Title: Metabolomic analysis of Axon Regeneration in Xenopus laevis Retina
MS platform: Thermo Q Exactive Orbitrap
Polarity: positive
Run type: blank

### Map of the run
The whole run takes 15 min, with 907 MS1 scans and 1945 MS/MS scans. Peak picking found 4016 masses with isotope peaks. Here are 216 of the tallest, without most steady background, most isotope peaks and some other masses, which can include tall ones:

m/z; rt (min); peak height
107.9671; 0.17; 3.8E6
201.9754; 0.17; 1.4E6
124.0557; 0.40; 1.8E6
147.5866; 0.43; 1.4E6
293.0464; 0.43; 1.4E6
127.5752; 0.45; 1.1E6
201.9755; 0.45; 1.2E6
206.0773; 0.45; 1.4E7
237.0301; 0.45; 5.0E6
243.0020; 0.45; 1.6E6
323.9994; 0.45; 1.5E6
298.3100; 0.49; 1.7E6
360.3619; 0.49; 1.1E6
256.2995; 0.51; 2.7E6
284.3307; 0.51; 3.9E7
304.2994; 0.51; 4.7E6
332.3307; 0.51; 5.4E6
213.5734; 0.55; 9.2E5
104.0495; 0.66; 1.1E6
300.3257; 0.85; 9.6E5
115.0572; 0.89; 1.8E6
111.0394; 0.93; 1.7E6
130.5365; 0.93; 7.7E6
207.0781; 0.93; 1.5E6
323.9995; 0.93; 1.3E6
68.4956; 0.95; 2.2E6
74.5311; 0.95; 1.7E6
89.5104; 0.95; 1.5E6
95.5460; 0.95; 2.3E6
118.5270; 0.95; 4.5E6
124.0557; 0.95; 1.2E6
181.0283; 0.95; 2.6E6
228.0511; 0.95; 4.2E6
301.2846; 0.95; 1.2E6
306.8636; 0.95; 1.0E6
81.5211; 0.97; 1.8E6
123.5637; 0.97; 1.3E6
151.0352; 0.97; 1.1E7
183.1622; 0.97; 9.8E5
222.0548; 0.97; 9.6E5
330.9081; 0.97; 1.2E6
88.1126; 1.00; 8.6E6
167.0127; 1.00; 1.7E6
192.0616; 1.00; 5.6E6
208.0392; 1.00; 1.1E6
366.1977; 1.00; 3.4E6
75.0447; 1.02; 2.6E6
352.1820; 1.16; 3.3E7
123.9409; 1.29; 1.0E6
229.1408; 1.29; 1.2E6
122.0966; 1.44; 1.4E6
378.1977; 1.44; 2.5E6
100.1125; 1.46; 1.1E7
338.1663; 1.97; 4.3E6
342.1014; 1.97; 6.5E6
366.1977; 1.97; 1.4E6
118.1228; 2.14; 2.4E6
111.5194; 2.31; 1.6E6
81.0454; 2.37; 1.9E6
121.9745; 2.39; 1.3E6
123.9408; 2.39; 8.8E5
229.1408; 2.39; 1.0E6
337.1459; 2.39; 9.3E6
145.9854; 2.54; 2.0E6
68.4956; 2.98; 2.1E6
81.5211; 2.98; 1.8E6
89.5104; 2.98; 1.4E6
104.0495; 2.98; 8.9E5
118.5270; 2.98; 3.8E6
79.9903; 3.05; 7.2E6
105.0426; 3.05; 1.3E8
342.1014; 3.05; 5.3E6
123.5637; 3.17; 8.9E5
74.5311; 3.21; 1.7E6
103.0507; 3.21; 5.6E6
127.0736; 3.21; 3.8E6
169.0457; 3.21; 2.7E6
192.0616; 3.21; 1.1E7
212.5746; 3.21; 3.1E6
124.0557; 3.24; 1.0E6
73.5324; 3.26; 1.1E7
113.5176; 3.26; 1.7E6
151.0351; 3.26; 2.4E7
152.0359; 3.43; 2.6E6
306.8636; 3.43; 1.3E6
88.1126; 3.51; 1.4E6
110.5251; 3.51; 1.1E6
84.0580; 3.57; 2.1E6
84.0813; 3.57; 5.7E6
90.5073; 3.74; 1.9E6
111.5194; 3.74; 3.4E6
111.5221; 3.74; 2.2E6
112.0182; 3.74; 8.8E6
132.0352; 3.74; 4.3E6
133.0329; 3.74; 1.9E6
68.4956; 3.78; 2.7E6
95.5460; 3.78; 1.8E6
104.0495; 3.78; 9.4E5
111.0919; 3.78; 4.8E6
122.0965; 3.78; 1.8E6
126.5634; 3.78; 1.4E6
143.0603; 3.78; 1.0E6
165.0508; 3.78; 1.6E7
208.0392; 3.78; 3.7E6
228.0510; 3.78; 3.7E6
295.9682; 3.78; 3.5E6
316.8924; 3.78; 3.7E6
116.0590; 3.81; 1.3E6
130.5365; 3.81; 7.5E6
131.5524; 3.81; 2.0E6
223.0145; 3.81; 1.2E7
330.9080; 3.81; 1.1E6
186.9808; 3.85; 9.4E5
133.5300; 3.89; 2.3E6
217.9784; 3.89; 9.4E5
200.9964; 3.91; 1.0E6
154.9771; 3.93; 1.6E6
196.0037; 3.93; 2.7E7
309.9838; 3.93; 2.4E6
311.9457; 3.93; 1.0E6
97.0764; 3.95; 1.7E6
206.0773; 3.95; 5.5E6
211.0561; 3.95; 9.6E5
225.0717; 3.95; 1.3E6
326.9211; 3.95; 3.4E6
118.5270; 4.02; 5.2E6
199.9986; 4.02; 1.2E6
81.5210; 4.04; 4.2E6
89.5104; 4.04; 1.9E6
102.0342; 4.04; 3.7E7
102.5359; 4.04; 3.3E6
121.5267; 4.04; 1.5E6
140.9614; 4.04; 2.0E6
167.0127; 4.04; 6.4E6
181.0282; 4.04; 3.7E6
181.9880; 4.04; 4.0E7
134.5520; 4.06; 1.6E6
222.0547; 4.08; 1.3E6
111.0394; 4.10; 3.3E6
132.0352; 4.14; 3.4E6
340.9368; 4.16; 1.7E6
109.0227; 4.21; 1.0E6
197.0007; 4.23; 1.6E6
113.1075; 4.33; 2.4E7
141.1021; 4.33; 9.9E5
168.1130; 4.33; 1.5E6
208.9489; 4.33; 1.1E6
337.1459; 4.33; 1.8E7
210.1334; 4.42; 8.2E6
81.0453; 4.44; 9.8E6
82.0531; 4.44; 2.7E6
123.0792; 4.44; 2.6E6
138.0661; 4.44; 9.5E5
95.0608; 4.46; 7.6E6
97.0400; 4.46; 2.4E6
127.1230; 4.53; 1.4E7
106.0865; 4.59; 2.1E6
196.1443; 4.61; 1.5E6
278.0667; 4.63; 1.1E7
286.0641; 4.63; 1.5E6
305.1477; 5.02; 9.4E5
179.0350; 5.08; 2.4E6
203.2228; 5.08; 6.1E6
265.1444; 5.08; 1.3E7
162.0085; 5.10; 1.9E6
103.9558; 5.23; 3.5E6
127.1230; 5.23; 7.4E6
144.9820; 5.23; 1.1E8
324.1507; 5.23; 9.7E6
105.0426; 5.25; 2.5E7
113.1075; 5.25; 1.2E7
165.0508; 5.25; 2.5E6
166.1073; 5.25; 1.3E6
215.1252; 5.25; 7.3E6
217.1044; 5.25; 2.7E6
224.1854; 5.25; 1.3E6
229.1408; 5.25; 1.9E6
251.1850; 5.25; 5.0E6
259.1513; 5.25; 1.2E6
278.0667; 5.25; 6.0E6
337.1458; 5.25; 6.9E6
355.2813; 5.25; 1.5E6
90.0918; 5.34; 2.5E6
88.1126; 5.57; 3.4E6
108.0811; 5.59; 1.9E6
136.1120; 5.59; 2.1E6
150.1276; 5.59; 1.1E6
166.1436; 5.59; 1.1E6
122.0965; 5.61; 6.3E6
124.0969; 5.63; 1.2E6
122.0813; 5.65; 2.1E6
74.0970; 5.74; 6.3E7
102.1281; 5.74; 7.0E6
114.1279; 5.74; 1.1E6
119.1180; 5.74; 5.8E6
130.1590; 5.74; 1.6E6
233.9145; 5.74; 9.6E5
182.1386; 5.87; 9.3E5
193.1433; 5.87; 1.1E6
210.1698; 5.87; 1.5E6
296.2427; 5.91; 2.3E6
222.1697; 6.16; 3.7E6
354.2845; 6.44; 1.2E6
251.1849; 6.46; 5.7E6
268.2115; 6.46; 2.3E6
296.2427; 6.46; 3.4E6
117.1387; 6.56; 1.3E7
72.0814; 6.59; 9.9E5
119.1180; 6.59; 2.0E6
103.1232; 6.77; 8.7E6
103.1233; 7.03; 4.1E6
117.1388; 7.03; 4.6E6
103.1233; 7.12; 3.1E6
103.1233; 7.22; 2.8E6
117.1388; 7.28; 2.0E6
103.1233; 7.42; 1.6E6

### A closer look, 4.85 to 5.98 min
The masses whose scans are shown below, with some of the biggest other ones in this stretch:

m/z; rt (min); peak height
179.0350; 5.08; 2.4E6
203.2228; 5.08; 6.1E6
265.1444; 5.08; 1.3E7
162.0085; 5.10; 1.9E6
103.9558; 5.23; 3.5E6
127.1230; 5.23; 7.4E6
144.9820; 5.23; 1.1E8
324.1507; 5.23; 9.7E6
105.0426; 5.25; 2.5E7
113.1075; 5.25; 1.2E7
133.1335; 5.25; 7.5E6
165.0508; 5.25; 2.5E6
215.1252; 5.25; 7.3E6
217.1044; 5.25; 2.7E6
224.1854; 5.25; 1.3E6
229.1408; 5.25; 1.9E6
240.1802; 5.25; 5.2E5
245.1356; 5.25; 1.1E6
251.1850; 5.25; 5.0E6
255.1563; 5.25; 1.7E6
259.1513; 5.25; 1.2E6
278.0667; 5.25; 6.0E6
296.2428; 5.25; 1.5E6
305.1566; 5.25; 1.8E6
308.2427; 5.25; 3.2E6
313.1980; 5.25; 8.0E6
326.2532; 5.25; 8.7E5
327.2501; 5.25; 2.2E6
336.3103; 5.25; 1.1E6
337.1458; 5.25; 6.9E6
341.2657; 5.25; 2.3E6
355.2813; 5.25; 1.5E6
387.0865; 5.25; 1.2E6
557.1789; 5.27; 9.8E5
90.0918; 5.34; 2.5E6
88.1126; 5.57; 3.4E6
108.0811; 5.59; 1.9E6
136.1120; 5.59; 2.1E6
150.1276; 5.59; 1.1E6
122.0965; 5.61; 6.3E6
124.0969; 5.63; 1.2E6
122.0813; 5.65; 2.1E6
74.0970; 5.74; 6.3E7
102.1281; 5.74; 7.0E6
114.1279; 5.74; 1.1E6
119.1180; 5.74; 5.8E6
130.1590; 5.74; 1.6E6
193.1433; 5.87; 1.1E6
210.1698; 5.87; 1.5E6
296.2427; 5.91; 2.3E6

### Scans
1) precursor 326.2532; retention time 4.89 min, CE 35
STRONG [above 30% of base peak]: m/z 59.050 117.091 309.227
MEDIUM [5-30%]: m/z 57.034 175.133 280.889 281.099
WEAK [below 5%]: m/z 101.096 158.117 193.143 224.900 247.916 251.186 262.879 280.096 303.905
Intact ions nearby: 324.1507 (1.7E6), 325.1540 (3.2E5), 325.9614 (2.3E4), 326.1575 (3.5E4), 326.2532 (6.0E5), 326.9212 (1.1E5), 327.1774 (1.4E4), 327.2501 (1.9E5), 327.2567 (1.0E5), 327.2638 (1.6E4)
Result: Neutral losses: NH3 to 309.227. Likely PPG (5), CC(O)COC(C)COC(C)COC(C)COC(C)CO or a close isomer (C15H32O6, [M+NH4]+). (p = 0.87). Likely class: Organooxygen compounds.
Structure candidates for C15H32O6 [M+NH4]+, most likely first:
PPG (5), CC(O)COC(C)COC(C)COC(C)COC(C)CO 0.34
OCCCOCCCOCCCOCCCOCCCO 0.09
CC(O)COCC(C)OC(C)COCC(C)OC(C)CO 0.03
not listed 0.54

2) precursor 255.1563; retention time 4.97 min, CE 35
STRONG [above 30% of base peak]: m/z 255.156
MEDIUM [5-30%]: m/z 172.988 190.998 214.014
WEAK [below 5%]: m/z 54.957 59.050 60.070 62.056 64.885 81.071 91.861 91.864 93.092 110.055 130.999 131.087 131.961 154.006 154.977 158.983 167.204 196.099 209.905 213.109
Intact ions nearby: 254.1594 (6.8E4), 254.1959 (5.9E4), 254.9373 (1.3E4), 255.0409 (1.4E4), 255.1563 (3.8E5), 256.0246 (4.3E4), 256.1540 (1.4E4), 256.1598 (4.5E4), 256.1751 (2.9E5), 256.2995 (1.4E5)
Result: Neutral losses: C3H6 to 213.109. Ion formula C12H24NaO4+; adduct and structure open. This ion alone may not settle the call.

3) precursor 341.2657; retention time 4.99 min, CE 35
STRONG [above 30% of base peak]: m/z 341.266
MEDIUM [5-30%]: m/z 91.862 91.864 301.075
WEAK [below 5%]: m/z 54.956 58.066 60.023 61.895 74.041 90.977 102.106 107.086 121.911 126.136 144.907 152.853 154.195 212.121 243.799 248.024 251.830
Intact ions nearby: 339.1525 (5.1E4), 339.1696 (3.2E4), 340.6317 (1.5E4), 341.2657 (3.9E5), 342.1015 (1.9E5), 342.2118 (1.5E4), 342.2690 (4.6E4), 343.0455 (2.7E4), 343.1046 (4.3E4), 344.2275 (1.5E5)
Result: Fragments with one fitting formula: 107.086 C8H11+, 58.066 C3H8N+. Formula: undetermined. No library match.

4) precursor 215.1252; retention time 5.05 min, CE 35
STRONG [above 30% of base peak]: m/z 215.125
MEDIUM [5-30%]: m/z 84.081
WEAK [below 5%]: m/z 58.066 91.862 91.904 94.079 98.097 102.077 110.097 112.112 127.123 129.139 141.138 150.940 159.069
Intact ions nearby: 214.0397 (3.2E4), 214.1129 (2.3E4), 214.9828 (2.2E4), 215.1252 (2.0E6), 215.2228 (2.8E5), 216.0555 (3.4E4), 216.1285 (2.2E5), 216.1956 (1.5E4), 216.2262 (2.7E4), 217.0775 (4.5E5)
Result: Fragments with one fitting formula: 141.138 C8H17N2+, 112.112 C7H14N+, 110.097 C7H12N+. Formula: undetermined. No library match.

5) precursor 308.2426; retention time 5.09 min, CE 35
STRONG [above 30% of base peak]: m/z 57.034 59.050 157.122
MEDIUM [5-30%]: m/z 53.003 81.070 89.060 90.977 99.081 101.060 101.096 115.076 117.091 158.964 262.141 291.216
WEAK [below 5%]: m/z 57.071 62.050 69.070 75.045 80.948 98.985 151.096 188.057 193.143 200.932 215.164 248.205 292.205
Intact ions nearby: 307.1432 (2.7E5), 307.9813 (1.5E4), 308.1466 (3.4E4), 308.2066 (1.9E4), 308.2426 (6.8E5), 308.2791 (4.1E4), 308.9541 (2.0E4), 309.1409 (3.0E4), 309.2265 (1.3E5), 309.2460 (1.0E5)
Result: C15H34NO5+; most likely C15H30O5 as [M+NH4]+. No structure assigned. (p = 0.94).
Structure candidates for C15H30O5 [M+NH4]+, most likely first:
C=CCOCC(C)OCC(C)OCC(C)OCC(C)O 0.43
2-[2-[2-(2-prop-2-enoxypropoxy)propoxy]propoxy]propan-1-ol, C=CCOC(C)COC(C)COC(C)COC(C)CO 0.09
CC1COC(C)COC(C)COC(C)COC(C)CO1 (in silico) 0.03
not listed 0.45

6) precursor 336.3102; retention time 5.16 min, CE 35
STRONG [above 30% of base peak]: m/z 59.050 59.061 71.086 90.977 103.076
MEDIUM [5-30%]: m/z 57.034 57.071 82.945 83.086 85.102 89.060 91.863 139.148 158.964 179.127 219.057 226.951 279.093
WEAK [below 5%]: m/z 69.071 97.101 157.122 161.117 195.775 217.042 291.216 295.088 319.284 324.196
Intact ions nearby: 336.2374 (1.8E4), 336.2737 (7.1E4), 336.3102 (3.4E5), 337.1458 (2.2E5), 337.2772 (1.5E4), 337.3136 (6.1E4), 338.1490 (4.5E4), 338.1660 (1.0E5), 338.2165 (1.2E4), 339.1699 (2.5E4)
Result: Fragments with one fitting formula: 103.076 C5H11O2+, 89.060 C4H9O2+, 85.102 C6H13+, 83.086 C6H11+. Formula: undetermined. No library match.

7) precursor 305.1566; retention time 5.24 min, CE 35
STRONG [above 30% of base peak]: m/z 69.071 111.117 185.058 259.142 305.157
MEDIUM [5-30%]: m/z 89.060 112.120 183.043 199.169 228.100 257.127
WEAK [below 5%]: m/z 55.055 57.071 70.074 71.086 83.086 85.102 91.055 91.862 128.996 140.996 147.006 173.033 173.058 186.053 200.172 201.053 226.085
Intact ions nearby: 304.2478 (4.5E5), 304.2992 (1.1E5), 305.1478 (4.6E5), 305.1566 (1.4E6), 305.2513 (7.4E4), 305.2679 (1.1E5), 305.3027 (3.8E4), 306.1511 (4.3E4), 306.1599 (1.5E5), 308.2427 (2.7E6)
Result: Fragments with one fitting formula: 111.117 C8H15+, 89.060 C4H9O2+. Formula: undetermined. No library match.

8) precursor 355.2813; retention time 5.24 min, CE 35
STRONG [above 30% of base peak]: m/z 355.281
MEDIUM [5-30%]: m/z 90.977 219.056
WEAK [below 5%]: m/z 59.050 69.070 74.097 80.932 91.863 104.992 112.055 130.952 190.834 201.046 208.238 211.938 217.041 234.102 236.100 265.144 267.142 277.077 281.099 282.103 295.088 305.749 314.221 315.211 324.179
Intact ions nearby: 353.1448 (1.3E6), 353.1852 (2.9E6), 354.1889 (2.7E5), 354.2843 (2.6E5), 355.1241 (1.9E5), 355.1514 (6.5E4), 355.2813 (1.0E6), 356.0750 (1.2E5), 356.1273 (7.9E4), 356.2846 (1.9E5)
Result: Fragments with one fitting formula: 74.097 C4H12N+, 69.070 C5H9+. Formula: undetermined. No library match.

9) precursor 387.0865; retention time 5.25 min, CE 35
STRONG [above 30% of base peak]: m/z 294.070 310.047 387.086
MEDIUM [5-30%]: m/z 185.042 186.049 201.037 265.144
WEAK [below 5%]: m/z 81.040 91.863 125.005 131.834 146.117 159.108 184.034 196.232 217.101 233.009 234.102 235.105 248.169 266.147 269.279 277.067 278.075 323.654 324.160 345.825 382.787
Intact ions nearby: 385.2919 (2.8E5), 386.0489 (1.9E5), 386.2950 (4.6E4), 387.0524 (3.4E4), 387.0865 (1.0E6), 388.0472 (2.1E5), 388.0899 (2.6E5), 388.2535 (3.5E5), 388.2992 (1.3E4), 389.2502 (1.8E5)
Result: Best ion formula, uncertain: C24H19OS2+.

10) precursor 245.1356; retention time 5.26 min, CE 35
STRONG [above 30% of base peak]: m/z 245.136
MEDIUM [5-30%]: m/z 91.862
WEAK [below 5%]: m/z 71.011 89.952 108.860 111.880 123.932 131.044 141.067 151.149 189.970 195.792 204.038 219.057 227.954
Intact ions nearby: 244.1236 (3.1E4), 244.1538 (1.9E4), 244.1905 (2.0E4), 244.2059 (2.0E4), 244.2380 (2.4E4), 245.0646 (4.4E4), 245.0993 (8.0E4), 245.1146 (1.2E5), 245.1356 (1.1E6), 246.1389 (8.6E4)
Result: Ion formula C10H22NaO5+; adduct and structure open. This ion alone may not settle the call.

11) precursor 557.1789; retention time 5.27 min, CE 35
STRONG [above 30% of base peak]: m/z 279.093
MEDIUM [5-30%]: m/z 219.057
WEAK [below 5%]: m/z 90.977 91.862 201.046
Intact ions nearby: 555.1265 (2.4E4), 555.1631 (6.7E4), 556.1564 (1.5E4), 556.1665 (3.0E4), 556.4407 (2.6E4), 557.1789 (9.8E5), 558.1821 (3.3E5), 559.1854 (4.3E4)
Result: Ion formula C36H31O2P2+; adduct and structure open.

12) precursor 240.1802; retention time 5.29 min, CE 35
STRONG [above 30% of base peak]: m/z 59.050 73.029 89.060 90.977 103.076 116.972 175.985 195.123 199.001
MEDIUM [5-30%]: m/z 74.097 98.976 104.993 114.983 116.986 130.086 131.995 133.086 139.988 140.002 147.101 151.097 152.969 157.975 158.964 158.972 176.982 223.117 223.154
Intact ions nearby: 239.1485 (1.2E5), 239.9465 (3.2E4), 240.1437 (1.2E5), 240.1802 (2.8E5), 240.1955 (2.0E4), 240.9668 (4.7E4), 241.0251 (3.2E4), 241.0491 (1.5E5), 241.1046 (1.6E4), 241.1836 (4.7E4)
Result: Neutral losses: NH3 to 223.154, C2H7N to 195.123. Fragments: 195.123 C8H19O5+, 89.060 C4H9O2+, 73.029 C3H5O2+, 59.050 C3H7O+. C10H26NO5+; most likely C10H22O5 as [M+NH4]+. No structure assigned. Much of the strong signal is not assigned to this ion.

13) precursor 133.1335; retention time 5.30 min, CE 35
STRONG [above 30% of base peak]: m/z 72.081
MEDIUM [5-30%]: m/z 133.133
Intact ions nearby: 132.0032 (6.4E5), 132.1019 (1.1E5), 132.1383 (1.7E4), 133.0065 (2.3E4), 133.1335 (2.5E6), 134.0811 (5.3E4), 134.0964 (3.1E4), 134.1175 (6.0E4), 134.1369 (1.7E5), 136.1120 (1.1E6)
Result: C6H17N2O+; most likely C6H16N2O as [M+H]+. No structure assigned. (p = 0.81). Likely class: Organonitrogen compounds. This scan alone may not settle the call.
Structure candidates for C6H16N2O [M+H]+, most likely first:
2-(dimethylamino)-N,N-dimethylethanamine oxide, CN(C)CC[N+](C)(C)[O-] (in silico) 0.05
2-[2-(dimethylamino)ethoxy]ethanamine, CN(C)CCOCCN 0.05
not listed 0.90

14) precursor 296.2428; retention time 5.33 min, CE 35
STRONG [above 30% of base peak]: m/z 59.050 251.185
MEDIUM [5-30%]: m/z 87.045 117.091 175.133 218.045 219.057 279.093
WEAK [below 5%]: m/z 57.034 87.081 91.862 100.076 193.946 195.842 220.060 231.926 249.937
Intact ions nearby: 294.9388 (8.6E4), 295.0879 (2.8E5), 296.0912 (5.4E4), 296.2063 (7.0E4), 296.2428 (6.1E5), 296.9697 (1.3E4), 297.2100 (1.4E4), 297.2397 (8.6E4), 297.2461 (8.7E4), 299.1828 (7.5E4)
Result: Neutral losses: C2H7N to 251.185. Peaks explained: 251.185 C12H27O5+, 117.091 C6H13O2+, 87.045 C4H7O2+, 59.050 C3H7O+. Best ion formula, uncertain: C14H34NO5+. (p = 0.71).
Structure candidates for C14H30O5 [M+NH4]+, most likely first:
CCOCC(C)OCC(C)OCC(C)OCC(C)O 0.27
2-[2-[2-(2-ethoxypropoxy)propoxy]propoxy]propan-1-ol, CCOC(C)COC(C)COC(C)COC(C)CO 0.08
CCOCCCOCCCOCCCOCCCO (in silico) 0.03
not listed 0.62

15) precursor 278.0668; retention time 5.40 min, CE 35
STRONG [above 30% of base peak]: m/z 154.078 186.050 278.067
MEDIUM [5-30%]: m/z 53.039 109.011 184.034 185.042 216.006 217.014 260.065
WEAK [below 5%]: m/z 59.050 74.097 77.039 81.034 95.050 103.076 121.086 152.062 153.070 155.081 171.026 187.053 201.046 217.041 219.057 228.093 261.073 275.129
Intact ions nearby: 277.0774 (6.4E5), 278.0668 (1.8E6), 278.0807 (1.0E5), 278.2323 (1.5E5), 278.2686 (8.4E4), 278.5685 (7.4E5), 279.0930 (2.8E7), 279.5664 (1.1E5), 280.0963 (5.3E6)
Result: Fragments with one fitting formula: 95.050 C6H7O+, 74.097 C4H12N+. Formula candidates: C14H16NOS2+, score 0.10. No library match.

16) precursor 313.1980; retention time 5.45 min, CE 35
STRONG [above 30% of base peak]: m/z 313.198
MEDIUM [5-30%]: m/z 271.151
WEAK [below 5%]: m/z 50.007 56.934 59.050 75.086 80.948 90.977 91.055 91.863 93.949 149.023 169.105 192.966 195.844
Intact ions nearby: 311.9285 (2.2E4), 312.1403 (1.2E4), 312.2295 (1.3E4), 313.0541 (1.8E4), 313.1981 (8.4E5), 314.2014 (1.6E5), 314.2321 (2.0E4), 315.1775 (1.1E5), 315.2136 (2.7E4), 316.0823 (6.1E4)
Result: Neutral losses: C3H6 to 271.151. Ion formula C15H30NaO5+; adduct and structure open. This ion alone may not settle the call.

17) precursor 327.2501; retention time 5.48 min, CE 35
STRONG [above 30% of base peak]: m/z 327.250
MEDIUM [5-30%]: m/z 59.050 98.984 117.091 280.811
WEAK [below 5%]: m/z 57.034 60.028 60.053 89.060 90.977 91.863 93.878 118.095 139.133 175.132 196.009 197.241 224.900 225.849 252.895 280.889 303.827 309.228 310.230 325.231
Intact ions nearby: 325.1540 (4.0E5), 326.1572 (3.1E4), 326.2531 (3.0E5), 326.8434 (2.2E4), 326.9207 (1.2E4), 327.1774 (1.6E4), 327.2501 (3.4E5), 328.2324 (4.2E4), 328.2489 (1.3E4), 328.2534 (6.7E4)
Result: Fragments with one fitting formula: 117.091 C6H13O2+, 89.060 C4H9O2+. Formula: undetermined. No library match.

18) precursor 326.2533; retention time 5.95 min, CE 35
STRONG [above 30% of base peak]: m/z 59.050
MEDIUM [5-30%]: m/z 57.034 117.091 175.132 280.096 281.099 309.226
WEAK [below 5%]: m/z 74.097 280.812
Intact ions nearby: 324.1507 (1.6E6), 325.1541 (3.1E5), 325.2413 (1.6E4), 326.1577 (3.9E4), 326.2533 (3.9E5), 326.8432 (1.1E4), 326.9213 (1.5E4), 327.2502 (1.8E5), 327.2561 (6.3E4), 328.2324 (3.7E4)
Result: Assigned product ions: 117.091 C6H13O2+, 59.050 C3H7O+, 57.034 C3H5O+. Likely PPG (5), CC(O)COC(C)COC(C)COC(C)COC(C)CO or a close isomer (C15H32O6, [M+NH4]+). (p = 0.87). Likely class: Organooxygen compounds.
Structure candidates for C15H32O6 [M+NH4]+, most likely first:
PPG (5), CC(O)COC(C)COC(C)COC(C)COC(C)CO 0.34
OCCCOCCCOCCCOCCCOCCCO 0.09
CC(O)COCC(C)OC(C)COCC(C)OC(C)CO 0.03
not listed 0.54

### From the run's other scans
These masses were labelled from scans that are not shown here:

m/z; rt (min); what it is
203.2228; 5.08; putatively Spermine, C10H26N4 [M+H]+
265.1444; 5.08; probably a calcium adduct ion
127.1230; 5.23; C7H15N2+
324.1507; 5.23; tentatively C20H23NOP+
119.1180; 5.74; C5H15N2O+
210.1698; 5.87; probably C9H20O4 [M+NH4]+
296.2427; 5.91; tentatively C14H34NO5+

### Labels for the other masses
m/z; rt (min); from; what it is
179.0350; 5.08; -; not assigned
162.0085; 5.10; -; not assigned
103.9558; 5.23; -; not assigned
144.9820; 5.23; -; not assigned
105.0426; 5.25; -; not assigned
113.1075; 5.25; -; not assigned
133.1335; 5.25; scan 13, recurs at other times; probably C6H16N2O [M+H]+ (perhaps background, or a peak's tail)
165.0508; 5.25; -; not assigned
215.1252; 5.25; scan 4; not assigned
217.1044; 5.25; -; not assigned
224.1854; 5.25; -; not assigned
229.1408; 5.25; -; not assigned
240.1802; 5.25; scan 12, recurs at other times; probably C10H22O5 [M+NH4]+ (the spectrum may be mixed) (perhaps background, or a peak's tail)
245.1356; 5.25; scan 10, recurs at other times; probably C10H22NaO5+ (perhaps background, or a peak's tail)
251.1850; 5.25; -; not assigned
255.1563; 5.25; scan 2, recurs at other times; probably C12H24NaO4+ (perhaps background, or a peak's tail)
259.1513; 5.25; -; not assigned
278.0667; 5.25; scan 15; not assigned
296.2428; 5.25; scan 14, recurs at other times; tentatively C14H34NO5+ (perhaps background, or a peak's tail)
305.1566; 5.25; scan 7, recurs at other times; not assigned (perhaps background, or a peak's tail)
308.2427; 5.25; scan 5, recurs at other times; probably C15H30O5 [M+NH4]+ (perhaps background, or a peak's tail)
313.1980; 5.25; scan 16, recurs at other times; probably C15H30NaO5+ (perhaps background, or a peak's tail)
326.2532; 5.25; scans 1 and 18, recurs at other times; likely PPG (5) or an isomer, C15H32O6 [M+NH4]+, usually a lab contaminant (perhaps background, or a peak's tail)
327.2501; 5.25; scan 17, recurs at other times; not assigned (perhaps background, or a peak's tail)
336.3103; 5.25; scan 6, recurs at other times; not assigned (perhaps background, or a peak's tail)
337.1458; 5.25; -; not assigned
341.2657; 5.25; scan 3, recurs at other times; not assigned (perhaps background, or a peak's tail)
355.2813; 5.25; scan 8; not assigned
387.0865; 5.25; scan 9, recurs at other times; tentatively C24H19OS2+ (perhaps background, or a peak's tail)
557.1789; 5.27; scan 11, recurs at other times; probably C36H31O2P2+ (perhaps background, or a peak's tail)
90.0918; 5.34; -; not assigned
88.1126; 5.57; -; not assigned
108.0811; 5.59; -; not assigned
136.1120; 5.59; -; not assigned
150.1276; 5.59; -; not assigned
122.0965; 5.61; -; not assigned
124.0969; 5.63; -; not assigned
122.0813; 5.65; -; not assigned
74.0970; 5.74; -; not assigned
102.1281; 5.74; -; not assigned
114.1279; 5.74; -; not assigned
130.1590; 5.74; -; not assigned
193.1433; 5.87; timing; probably [M+H]+ of the molecule that gives 210.1698 (C9H20O4)

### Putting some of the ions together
- At 5.87 min, 2 masses probably come from one molecule, C9H20O4: 210.1698 [M+NH4]+ and 193.1433 [M+H]+.